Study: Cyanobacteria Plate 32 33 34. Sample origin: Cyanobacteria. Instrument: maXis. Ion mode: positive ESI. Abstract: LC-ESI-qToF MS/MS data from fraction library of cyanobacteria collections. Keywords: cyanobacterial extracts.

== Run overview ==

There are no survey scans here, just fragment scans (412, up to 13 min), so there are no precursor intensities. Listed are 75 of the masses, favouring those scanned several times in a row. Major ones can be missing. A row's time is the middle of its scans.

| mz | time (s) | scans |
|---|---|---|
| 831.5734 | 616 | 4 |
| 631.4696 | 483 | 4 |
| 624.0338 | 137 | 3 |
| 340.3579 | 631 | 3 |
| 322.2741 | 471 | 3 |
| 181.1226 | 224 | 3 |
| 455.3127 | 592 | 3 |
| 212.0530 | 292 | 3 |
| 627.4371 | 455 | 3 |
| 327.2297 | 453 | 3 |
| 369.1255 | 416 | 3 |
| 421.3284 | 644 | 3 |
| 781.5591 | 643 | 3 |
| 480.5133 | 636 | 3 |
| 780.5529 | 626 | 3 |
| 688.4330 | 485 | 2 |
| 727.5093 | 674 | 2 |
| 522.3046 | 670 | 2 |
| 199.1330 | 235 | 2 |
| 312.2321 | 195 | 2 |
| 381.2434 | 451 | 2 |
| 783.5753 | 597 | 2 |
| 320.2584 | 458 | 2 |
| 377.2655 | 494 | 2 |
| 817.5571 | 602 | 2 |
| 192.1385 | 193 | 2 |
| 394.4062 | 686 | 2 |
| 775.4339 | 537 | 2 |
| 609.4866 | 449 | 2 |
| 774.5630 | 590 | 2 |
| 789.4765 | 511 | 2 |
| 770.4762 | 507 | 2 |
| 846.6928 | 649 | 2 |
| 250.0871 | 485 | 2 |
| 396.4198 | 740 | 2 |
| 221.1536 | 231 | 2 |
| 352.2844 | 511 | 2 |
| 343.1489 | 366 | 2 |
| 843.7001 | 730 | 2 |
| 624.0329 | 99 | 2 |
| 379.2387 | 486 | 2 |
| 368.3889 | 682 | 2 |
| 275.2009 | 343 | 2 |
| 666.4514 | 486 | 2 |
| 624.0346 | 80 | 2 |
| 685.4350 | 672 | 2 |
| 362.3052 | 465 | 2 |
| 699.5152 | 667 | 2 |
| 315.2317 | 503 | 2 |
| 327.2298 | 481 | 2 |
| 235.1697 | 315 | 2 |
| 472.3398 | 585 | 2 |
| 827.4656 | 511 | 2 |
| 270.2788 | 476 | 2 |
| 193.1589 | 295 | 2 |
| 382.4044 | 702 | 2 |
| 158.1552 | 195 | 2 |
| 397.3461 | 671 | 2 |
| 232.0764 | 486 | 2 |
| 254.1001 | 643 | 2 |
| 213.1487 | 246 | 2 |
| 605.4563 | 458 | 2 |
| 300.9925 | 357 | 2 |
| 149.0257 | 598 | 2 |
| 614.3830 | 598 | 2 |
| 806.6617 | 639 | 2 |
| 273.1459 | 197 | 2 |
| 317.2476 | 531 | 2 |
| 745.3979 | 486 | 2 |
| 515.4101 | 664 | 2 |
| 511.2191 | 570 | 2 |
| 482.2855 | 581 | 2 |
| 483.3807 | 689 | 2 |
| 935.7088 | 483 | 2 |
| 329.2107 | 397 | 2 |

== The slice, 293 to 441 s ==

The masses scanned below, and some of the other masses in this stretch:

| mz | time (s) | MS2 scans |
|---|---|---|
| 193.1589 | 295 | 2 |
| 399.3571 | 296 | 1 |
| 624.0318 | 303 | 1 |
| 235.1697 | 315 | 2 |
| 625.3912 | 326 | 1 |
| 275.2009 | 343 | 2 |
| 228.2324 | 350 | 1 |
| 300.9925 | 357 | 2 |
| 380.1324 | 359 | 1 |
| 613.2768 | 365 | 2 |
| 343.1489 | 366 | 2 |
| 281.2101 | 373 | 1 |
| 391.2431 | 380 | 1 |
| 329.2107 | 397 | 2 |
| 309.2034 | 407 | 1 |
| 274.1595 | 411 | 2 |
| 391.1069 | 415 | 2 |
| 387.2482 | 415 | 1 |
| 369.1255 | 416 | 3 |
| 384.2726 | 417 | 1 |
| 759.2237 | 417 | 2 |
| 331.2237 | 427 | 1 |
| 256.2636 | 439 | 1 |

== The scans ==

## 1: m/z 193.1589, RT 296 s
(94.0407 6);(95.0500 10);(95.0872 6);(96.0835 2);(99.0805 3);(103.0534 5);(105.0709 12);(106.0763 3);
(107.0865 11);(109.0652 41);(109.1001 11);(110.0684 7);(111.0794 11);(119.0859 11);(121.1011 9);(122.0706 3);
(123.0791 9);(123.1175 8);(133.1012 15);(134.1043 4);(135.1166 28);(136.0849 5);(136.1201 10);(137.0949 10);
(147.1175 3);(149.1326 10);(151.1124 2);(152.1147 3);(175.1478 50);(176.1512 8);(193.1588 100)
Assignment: The ion is C13H21O+.
Peak assignments:
193.1588 precursor
175.1478 C13H19+
151.1124 C10H15O+
149.1326 C11H17+
147.1175 C11H15+
135.1166 C10H15+
133.1012 C10H13+
123.1175 C9H15+
121.1011 C9H13+
119.0859 C9H11+
109.1001 C8H13+
109.0652 C7H9O+
107.0865 C8H11+
105.0709 C8H9+
103.0534 C8H7+
99.0805 C6H11O+
95.0500 C6H7O+
94.0407 C6H6O+•
Possible structures for C13H20O [M+H]+ (probability):
Ionone, CC(=O)C=CC1C(C)=CCCC1(C)C 39%
pseudoionone, CC(=O)C=CC=C(C)CCC=C(C)C 10%
7-methyl-4-propan-2-yl-1,3,3a,4,5,7a-hexahydroinden-2-one, CC1=CCC(C(C)C)C2CC(=O)CC12 4%
none of these 47%

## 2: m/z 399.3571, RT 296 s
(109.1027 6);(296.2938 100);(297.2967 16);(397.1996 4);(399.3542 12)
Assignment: [M+H]+ of C23H46N2O3; probably pendecamaine, CCCCCCCCCCCCCCCC(=O)NCCC[N+](C)(C)CC(=O)[O-] or a near isomer.
Peak assignments:
399.3542 precursor
296.2938 C19H38NO+

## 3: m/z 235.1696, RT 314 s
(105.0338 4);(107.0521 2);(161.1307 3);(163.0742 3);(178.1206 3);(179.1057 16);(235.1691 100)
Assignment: C15H23O2+; most likely C15H22O2 as [M+H]+. No structure assigned.
Peak assignments:
235.1691 precursor
179.1057 C11H15O2+
105.0338 C7H5O+
Possible structures for C15H22O2 [M+H]+ (probability):
3,5-Ditert-butyl-4-hydroxybenzaldehyde, CC(C)(C)c1cc(C=O)cc(C(C)(C)C)c1O 21%
3,5-Di-tert-butylsalicylaldehyde, CC(C)(C)c1cc(C=O)c(O)c(C(C)(C)C)c1 8%
3,5-Di-tert-butylbenzoic acid, CC(C)(C)c1cc(C(=O)O)cc(C(C)(C)C)c1 4%
none of these 67%

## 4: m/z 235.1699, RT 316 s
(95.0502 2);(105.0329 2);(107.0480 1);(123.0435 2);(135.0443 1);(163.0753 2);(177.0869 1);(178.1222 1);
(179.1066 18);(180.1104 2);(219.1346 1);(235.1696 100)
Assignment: [M+H]+ of C15H22O2, probably 3,5-Ditert-butyl-4-hydroxybenzaldehyde, CC(C)(C)c1cc(C=O)cc(C(C)(C)C)c1O.
Peak assignments:
235.1696 precursor
179.1066 C11H15O2+ from *c1cc(C=O)cc(C(C)(C)C)c1O
163.0753 C10H11O2+
123.0435 C7H7O2+
105.0329 C7H5O+ benzoyl
95.0502 C6H7O+
Possible structures for C15H22O2 [M+H]+ (probability):
3,5-Ditert-butyl-4-hydroxybenzaldehyde, CC(C)(C)c1cc(C=O)cc(C(C)(C)C)c1O 89%
3,5-Di-tert-butylsalicylaldehyde, CC(C)(C)c1cc(C=O)c(O)c(C(C)(C)C)c1 5%
none of these 6%

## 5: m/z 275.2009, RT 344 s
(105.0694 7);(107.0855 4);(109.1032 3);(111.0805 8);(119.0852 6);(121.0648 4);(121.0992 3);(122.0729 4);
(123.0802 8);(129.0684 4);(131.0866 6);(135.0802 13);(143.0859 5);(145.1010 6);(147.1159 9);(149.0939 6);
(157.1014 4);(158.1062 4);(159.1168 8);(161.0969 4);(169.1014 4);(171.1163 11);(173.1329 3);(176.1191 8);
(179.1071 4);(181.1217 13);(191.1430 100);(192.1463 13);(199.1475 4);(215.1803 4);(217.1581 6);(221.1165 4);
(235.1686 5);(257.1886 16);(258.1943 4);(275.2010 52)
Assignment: The ion is C18H27O2+.
Peak assignments:
275.2010 precursor
257.1886 C18H25O+
235.1686 C15H23O2+
217.1581 C15H21O+
215.1803 C16H23+
199.1475 C15H19+
191.1430 C13H19O+
181.1217 C11H17O2+
171.1163 C13H15+
159.1168 C12H15+
157.1014 C12H13+
147.1159 C11H15+
145.1010 C11H13+
143.0859 C11H11+
135.0802 C9H11O+
131.0866 C10H11+
123.0802 C8H11O+
119.0852 C9H11+
111.0805 C7H11O+
105.0694 C8H9+

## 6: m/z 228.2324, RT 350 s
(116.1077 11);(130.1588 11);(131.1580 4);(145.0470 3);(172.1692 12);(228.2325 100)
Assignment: C14H30NO+; most likely C14H29NO as [M+H]+. No structure assigned. Likely class: Fatty Acyls.
Peak assignments:
228.2325 precursor
172.1692 C10H22NO+
130.1588 C8H20N+
116.1077 C6H14NO+

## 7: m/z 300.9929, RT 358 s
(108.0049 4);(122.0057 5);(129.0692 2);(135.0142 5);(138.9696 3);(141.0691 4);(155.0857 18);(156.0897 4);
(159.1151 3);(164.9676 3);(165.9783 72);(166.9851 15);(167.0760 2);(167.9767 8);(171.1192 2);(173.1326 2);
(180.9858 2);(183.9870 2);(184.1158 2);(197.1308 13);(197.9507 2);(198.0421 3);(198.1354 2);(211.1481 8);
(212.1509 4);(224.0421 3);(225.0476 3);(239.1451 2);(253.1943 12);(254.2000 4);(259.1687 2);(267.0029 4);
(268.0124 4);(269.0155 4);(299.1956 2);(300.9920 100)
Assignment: Tentative formulas, best first: C10H6FN2O6S+, score 0.64. Top candidate: [M+H]+ of C10H5FN2O6S. Assuming C10H6FN2O6S+: assigned product ions: 138.9696 C2H3O5S+, 122.0057 C6H4NS+.

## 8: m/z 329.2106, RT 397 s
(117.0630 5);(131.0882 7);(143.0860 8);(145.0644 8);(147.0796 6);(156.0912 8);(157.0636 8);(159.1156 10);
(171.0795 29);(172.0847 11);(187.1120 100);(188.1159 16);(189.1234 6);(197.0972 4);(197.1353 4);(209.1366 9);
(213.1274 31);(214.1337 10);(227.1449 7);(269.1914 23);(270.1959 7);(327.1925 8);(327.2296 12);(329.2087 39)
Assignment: Ion formula probably C19H30NaO3+. Another ion of the same compound would help confirm this.
Peak assignments:
329.2087 precursor
269.1914 C19H25O+
187.1120 C13H15O+
171.0795 C12H11O+
157.0636 C9H10NaO+
147.0796 C10H11O+
145.0644 C10H9O+
143.0860 C11H11+

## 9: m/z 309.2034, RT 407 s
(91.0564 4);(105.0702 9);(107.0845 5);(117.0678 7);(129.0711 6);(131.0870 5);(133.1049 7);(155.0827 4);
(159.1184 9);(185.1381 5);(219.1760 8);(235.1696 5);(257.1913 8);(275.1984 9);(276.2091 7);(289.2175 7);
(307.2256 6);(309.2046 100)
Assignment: Ion formula probably C16H30NaO4+.

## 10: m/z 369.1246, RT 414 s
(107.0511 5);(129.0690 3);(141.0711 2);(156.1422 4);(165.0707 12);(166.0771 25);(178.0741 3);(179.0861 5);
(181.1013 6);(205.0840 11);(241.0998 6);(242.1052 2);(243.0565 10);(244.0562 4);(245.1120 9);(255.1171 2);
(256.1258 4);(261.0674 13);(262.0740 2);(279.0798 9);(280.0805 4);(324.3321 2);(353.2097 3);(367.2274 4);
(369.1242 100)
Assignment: The ion is C21H22O4P+. Likely class: Organic phosphoric acids and derivatives.
Peak assignments:
369.1242 precursor
261.0674 C14H14O3P+
256.1258 C20H16+•
255.1171 C20H15+
181.1013 C14H13+
179.0861 C14H11+
166.0771 C13H10+•
165.0707 C13H9+
129.0690 C10H9+

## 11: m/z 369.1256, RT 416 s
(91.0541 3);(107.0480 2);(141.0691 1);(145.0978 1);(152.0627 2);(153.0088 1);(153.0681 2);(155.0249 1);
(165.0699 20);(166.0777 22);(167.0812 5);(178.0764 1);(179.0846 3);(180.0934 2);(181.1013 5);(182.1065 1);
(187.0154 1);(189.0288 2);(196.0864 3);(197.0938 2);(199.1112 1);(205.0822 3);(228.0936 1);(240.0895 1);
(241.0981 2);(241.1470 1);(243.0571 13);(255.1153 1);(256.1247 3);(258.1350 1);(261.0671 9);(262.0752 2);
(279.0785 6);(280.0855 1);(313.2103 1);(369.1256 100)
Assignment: The ion is C21H22O4P+.
Peak assignments:
369.1256 precursor
279.0785 C14H16O4P+
261.0671 C14H14O3P+
256.1247 C20H16+•
199.1112 C14H15O+
187.0154 C7H8O4P+
181.1013 C14H13+
180.0934 C14H12+•
179.0846 C14H11+
166.0777 C13H10+•
165.0699 C13H9+
153.0681 C5H14O3P+
141.0691 C11H9+
91.0541 C7H7+

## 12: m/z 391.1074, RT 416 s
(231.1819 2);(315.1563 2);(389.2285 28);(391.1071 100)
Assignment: The ion is C21H21NaO4P+. Another ion of the same compound would help confirm this.

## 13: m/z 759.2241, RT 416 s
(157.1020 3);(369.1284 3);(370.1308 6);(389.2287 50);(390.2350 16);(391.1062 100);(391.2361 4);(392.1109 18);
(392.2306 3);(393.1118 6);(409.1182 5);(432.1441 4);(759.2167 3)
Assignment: [2M+Na]+ of C21H21O4P; a weak lead is Cc1ccc(OP(=O)(Oc2cccc(C)c2)Oc2ccccc2C)cc1 or something close to it. Likely class: Organic phosphoric acids and derivatives. Another ion of the same compound would help confirm this.

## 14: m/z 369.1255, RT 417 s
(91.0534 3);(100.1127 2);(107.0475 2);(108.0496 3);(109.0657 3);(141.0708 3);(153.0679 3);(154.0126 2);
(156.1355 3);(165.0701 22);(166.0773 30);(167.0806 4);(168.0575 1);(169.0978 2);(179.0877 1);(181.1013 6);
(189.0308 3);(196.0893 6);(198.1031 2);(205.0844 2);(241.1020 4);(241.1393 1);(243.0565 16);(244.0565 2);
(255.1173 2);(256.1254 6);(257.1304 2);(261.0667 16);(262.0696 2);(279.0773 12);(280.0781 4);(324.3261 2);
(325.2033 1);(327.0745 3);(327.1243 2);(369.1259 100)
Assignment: Elutes with scan 13, and together they fit one molecule, C21H21O4P, as [2M+Na]+ there and [M+H]+ here. So this ion is probably C21H22O4P+.
Peak assignments:
369.1259 precursor
279.0773 C14H16O4P+
261.0667 C14H14O3P+
256.1254 C20H16+•
255.1173 C20H15+
241.1020 C19H13+
196.0893 C14H12O+•
189.0308 C7H10O4P+
181.1013 C14H13+
166.0773 C13H10+•
165.0701 C13H9+
153.0679 C5H14O3P+
141.0708 C11H9+
109.0657 C7H9O+
91.0534 C7H7+

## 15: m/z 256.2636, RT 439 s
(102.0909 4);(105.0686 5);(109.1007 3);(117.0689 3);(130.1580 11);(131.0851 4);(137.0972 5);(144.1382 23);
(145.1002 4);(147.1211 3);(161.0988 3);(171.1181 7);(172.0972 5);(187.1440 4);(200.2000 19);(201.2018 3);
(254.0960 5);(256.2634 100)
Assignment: C16H34NO+; most likely C16H33NO as [M+H]+. No structure assigned.

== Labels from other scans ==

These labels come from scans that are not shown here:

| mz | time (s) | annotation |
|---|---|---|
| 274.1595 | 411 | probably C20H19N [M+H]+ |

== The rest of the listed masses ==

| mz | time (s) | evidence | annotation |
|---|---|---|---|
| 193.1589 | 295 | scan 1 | C13H21O+ |
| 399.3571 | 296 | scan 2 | likely pendecamaine or an isomer, C23H46N2O3 [M+H]+, usually a lab contaminant |
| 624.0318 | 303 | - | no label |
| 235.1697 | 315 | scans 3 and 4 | likely 3,5-Ditert-butyl-4-hydroxybenzaldehyde, C15H22O2 [M+H]+, usually a lab contaminant |
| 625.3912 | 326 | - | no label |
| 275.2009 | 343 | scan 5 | C18H27O2+ |
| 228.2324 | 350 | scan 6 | probably C14H29NO [M+H]+ |
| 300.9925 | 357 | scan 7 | no label |
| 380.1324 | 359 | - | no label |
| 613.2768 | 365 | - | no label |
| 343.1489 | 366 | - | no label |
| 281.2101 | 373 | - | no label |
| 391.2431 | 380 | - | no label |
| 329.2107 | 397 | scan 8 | tentatively C19H30NaO3+ |
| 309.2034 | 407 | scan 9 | tentatively C16H30NaO4+ |
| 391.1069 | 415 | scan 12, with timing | probably [M+Na]+ of the molecule that gives 759.2237 (tentatively Cc1ccc(OP(=O)(Oc2cccc(C)c2)Oc2ccccc2C)cc1 or an isomer), usually a lab contaminant |
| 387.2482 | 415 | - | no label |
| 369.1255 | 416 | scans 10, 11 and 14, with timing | probably [M+H]+ of the molecule that gives 759.2237 (tentatively Cc1ccc(OP(=O)(Oc2cccc(C)c2)Oc2ccccc2C)cc1 or an isomer), usually a lab contaminant |
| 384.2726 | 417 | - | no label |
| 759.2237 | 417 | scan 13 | tentatively Cc1ccc(OP(=O)(Oc2cccc(C)c2)Oc2ccccc2C)cc1 or an isomer, C21H21O4P [2M+Na]+, usually a lab contaminant |
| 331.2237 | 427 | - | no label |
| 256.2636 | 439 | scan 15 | probably C16H33NO [M+H]+ |

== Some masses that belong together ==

- At 417 s, 3 masses probably come from one molecule, tentatively Cc1ccc(OP(=O)(Oc2cccc(C)c2)Oc2ccccc2C)cc1 or an isomer (C21H21O4P), usually a lab contaminant: 759.2237 [2M+Na]+, 369.1255 [M+H]+ and 391.1069 [M+Na]+.